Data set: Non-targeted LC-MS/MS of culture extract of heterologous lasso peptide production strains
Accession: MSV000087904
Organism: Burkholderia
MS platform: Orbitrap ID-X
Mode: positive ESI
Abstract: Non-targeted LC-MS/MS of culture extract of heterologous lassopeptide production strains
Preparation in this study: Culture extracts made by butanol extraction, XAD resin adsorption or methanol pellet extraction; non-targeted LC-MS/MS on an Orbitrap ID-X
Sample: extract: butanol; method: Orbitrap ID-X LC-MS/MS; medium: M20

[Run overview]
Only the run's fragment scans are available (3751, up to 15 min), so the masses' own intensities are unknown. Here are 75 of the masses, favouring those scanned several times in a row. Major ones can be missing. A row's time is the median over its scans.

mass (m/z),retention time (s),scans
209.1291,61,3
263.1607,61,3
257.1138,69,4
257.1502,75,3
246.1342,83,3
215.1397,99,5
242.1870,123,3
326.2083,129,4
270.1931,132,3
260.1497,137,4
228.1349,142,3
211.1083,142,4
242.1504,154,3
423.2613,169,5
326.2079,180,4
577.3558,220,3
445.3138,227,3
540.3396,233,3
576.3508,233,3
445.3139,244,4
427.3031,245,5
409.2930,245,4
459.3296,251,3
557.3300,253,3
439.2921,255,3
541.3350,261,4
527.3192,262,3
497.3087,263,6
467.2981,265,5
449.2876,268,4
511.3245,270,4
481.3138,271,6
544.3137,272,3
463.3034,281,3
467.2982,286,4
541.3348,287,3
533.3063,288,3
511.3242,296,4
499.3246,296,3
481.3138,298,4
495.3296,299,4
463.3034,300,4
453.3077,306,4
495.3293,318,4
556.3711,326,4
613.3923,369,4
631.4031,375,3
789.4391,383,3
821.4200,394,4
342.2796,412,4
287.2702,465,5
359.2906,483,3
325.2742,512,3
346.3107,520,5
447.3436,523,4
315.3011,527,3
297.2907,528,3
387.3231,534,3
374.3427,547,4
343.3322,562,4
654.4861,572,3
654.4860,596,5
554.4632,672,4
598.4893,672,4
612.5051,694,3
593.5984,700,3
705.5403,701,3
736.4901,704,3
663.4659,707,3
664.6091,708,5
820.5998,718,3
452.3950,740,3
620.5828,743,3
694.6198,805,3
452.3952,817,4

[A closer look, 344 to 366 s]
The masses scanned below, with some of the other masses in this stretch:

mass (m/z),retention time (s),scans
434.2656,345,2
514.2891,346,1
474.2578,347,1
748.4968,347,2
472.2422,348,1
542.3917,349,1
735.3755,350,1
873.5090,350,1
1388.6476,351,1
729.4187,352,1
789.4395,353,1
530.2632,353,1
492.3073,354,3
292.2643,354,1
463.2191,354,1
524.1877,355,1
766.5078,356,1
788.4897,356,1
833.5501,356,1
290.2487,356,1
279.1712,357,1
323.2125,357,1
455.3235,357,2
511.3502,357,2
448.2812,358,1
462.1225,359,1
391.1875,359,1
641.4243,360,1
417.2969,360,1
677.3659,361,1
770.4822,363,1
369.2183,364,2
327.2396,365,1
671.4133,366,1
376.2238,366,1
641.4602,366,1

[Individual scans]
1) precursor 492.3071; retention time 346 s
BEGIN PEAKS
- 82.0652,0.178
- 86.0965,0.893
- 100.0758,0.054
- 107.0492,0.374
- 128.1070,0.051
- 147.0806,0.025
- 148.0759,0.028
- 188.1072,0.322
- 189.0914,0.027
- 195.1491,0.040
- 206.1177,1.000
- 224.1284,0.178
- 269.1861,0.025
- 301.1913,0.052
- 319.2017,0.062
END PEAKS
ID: Tentative composition C26H42N3O6+.
Peak formulas, by exact mass: 319.2017: C18H27N2O3+; 301.1913: C18H25N2O2+; 224.1284: C12H18NO3+; 206.1177: C12H16NO2+; 195.1491: C11H19N2O+; 188.1072: C12H14NO+; 128.1070: C7H14NO+; 107.0492: C7H7O+; 100.0758: C5H10NO+; 86.0965: C5H12N+; 82.0652: C5H8N+

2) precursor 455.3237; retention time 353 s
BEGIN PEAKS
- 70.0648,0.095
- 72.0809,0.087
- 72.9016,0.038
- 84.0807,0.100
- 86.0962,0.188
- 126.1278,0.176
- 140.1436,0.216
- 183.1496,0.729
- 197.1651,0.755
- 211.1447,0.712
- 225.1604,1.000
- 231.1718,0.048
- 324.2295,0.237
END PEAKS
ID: Ion C23H43N4O5+, likely [M+H]+ of C23H42N4O5; structure open.
Peak formulas, by exact mass: 225.1604: C12H21N2O2+; 211.1447: C11H19N2O2+; 197.1651: C11H21N2O+; 183.1496: C10H19N2O+; 140.1436: C9H18N+; 126.1278: C8H16N+; 86.0962: C5H12N+; 84.0807: C5H10N+; 72.0809: C4H10N+; 70.0648: C4H8N+

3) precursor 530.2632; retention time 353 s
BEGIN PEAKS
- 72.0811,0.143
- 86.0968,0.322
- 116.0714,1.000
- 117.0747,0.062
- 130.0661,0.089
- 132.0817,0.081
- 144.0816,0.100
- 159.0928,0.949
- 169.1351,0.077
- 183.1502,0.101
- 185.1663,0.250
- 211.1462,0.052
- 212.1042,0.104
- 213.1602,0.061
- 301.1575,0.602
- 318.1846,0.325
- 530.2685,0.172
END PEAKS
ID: Small ions: 116.0714 C5H10NO2+, 86.0968 C5H12N+, 72.0811 C4H10N+. No formula scored well. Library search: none.

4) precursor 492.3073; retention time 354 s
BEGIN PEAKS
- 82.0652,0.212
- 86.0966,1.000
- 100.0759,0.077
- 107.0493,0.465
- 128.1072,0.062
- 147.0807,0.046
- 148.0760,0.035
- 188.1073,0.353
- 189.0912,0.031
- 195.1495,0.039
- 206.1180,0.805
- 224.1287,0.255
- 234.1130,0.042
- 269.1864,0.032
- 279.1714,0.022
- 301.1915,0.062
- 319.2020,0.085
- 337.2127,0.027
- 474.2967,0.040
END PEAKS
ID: Tentative composition C26H42N3O6+.
Peak formulas, by exact mass: 474.2967: C26H40N3O5+ (H2O lost); 319.2020: C18H27N2O3+; 301.1915: C18H25N2O2+; 234.1130: C13H16NO3+; 224.1287: C12H18NO3+; 206.1180: C12H16NO2+; 188.1073: C12H14NO+; 147.0807: C10H11O+; 128.1072: C7H14NO+; 107.0493: C7H7O+; 100.0759: C5H10NO+; 86.0966: C5H12N+; 82.0652: C5H8N+

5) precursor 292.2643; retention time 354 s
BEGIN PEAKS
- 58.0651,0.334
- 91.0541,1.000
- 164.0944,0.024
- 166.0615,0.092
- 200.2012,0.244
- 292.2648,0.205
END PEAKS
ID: Ion C19H34NO+, likely [M]+ of C19H34NO; structure open.
Peak formulas, by exact mass: 292.2648: C19H34NO+ (precursor); 200.2012: C12H26NO+ (C7H8 lost); 91.0541: C7H7+; 58.0651: C3H8N+
Chance of each structure for C19H34NO [M]+: C[N+](C)(CCCCCCCCCCO)Cc1ccccc1 (in silico), p=0.22; none of these, p=0.78

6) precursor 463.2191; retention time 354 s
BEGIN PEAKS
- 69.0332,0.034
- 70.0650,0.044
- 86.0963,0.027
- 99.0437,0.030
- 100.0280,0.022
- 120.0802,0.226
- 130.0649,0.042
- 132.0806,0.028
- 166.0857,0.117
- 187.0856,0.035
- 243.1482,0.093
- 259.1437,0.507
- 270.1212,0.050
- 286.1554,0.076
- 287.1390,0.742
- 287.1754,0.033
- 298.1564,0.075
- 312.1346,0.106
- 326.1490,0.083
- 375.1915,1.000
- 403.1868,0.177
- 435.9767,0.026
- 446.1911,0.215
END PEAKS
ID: Composition C22H31N4O7+; not identified further.
Peak formulas, by exact mass: 446.1911: C22H28N3O7+ (NH3 lost); 403.1868: C21H27N2O6+ (CH4N2O lost); 375.1915: C20H27N2O5+ (C2H4N2O2 lost); 326.1490: C18H20N3O3+; 312.1346: C17H18N3O3+; 287.1390: C16H19N2O3+; 286.1554: C16H20N3O2+; 259.1437: C15H19N2O2+; 243.1482: C15H19N2O+; 166.0857: C9H12NO2+; 130.0649: C9H8N+; 120.0802: C8H10N+; 70.0650: C4H8N+

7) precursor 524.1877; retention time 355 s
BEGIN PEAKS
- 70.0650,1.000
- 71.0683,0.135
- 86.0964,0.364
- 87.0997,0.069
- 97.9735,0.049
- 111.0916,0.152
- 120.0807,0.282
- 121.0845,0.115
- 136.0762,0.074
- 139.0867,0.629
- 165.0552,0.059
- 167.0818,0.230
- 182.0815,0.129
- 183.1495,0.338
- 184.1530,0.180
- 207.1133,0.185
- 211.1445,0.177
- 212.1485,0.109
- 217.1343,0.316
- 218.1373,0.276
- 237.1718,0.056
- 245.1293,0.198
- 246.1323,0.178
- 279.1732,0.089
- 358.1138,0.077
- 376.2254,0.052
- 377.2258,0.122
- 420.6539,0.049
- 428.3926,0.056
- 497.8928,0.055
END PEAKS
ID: Small ions: 167.0818 C8H11N2O2+, 139.0867 C7H11N2O+, 136.0762 C8H10NO+, 120.0807 C8H10N+, 111.0916 C6H11N2+, 86.0964 C5H12N+, 70.0650 C4H8N+. No formula scored well. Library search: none.

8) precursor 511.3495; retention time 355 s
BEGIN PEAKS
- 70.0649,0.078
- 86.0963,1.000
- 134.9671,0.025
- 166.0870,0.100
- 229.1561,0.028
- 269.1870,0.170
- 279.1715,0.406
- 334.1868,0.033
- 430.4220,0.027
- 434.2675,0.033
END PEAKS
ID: Tentative composition C26H47N4O6+.
Peak formulas, by exact mass: 279.1715: C15H23N2O3+; 269.1870: C14H25N2O3+; 166.0870: C9H12NO2+; 86.0963: C5H12N+; 70.0649: C4H8N+

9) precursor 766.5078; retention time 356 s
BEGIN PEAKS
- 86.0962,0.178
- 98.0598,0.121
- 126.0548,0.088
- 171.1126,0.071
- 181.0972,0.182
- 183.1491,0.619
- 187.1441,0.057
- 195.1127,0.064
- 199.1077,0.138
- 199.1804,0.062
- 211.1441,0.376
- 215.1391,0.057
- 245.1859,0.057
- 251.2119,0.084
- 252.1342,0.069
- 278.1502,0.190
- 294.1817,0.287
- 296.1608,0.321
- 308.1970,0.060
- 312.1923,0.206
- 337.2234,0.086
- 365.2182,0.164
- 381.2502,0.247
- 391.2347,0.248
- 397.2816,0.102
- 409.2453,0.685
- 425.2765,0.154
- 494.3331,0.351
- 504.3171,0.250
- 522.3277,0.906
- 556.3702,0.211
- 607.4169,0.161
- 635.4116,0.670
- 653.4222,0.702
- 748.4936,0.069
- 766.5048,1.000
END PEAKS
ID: Ion C38H68N7O9+, likely [M+H]+ of C38H67N7O9; structure open.
Peak formulas, by exact mass: 766.5048: C38H68N7O9+ (precursor); 748.4936: C38H66N7O8+ (H2O lost); 653.4222: C32H57N6O8+; 635.4116: C32H55N6O7+; 607.4169: C31H55N6O6+; 556.3702: C27H50N5O7+; 522.3277: C26H44N5O6+; 391.2347: C20H31N4O4+; 308.1970: C16H26N3O3+; 294.1817: C15H24N3O3+; 278.1502: C14H20N3O3+; 252.1342: C12H18N3O3+; 251.2119: C15H27N2O+; 245.1859: C12H25N2O3+; 215.1391: C10H19N2O3+; 211.1441: C11H19N2O2+; 199.1804: C11H23N2O+; 199.1077: C9H15N2O3+; 195.1127: C10H15N2O2+; 187.1441: C9H19N2O2+; 183.1491: C10H19N2O+; 181.0972: C9H13N2O2+; 171.1126: C8H15N2O2+; 126.0548: C6H8NO2+; 98.0598: C5H8NO+; 86.0962: C5H12N+

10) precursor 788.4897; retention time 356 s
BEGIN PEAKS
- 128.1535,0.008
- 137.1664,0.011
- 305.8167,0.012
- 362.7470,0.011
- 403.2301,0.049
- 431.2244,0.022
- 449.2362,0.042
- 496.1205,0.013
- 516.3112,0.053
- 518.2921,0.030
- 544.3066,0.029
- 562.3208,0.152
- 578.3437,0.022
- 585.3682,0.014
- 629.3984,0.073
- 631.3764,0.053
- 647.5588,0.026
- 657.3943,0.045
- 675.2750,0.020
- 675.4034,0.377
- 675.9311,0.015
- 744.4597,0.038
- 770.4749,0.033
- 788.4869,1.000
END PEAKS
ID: Appears at about the same time as scan 9, and together they fit one molecule, C38H67N7O9, as [M+H]+ there and [M+Na]+ here. So this ion is probably C38H67N7NaO9+.
Peak formulas, by exact mass: 788.4869: C38H67N7NaO9+ (precursor); 744.4597: C36H63N7NaO8+ (C2H4O lost); 675.4034: C32H56N6NaO8+; 657.3943: C32H54N6NaO7+; 631.3764: C30H52N6NaO7+; 629.3984: C31H54N6NaO6+; 516.3112: C20H43N7NaO7+

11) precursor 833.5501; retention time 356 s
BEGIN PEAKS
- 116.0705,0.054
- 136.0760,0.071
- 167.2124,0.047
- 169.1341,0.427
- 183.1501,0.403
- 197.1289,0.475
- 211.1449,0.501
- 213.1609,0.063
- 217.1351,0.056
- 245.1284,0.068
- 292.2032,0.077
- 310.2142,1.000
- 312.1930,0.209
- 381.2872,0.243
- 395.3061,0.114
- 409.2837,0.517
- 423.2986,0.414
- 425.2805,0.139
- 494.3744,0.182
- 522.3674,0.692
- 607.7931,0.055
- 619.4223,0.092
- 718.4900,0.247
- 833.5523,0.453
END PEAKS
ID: Small ions: 169.1341 C9H17N2O+, 136.0760 C8H10NO+, 116.0705 C5H10NO2+. No formula scored well. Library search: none.

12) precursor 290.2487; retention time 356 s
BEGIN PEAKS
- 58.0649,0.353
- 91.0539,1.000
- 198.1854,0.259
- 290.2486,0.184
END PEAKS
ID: Ion C19H32NO+, likely [M]+ of C19H32NO; structure open. Class: Benzene and substituted derivatives.
Peak formulas, by exact mass: 290.2486: C19H32NO+ (precursor); 198.1854: C12H24NO+ (C7H8 lost); 91.0539: C7H7+; 58.0649: C3H8N+
Chance of each structure for C19H32NO [M]+: CC(=O)CCCCCCCC[N+](C)(C)Cc1ccccc1 (in silico), p=0.23; none of these, p=0.77

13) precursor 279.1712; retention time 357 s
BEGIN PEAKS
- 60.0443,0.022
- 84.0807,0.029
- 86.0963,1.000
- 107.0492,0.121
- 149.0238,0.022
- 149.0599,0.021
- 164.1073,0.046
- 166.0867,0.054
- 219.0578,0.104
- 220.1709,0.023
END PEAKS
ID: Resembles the [M+H]+ spectrum of Ile-Tyr (CCC(C)C(N)C(=O)NC(Cc1ccc(O)cc1)C(=O)O, m/z 295.1652); the precursor differs by -O. Formula C15H22N2O3, [M+H]+. Suggests one oxygen fewer (a deoxy form). The link is tentative.
Peak formulas, by exact mass: 166.0867: C9H12NO2+; 149.0599: C9H9O2+; 107.0492: C7H7O+; 86.0963: C5H12N+; 84.0807: C5H10N+

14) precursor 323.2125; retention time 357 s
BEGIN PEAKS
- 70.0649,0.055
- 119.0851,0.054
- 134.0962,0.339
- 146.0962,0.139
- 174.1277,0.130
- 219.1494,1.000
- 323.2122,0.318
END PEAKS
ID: Composition C21H27N2O+; not identified further.
Peak formulas, by exact mass: 323.2122: C21H27N2O+ (precursor); 219.1494: C13H19N2O+; 174.1277: C12H16N+; 146.0962: C10H12N+; 134.0962: C9H12N+; 119.0851: C9H11+; 70.0649: C4H8N+

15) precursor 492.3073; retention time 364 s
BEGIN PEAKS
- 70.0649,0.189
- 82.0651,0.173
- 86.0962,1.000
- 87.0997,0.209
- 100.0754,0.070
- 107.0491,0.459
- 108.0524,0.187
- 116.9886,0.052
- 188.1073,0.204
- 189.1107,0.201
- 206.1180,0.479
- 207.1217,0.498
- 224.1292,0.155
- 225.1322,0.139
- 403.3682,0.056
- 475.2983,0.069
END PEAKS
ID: Tentative composition C26H42N3O6+.
Peak formulas, by exact mass: 224.1292: C12H18NO3+; 206.1180: C12H16NO2+; 188.1073: C12H14NO+; 107.0491: C7H7O+; 100.0754: C5H10NO+; 86.0962: C5H12N+; 82.0651: C5H8N+; 70.0649: C4H8N+

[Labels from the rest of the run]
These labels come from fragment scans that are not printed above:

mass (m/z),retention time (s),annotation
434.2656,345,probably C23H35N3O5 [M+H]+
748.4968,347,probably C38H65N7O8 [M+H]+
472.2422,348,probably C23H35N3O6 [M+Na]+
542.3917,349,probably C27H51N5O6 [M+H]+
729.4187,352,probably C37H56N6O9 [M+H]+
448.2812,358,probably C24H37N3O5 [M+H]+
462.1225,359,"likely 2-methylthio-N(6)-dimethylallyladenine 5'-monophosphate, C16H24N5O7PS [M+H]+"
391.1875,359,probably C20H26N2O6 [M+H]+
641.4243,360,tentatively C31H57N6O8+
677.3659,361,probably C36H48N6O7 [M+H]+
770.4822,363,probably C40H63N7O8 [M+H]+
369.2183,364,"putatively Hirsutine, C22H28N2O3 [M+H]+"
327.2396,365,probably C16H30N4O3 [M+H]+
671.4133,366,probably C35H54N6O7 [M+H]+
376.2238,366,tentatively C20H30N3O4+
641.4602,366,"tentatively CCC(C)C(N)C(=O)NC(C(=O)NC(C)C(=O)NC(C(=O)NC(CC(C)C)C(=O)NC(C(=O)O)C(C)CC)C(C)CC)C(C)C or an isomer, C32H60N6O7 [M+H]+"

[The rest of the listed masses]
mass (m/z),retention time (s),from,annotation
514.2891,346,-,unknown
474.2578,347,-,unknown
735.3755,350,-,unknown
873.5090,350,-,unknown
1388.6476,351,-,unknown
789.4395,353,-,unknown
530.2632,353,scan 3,unknown
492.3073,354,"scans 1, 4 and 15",tentatively C26H42N3O6+
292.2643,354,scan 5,probably C19H34NO [M]+
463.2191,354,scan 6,C22H31N4O7+
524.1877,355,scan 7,unknown
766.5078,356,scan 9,probably C38H67N7O9 [M+H]+
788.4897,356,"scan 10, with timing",probably [M+Na]+ of the molecule that gives 766.5078 (C38H67N7O9)
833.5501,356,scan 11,unknown
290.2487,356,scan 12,probably C19H32NO [M]+
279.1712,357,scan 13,probably C15H22N2O3 [M+H]+
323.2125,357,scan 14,C21H27N2O+
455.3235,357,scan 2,probably C23H42N4O5 [M+H]+
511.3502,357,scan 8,tentatively C26H47N4O6+
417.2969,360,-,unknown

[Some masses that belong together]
- At 356 s, 2 masses probably come from one molecule, C38H67N7O9: 766.5078 [M+H]+ and 788.4897 [M+Na]+.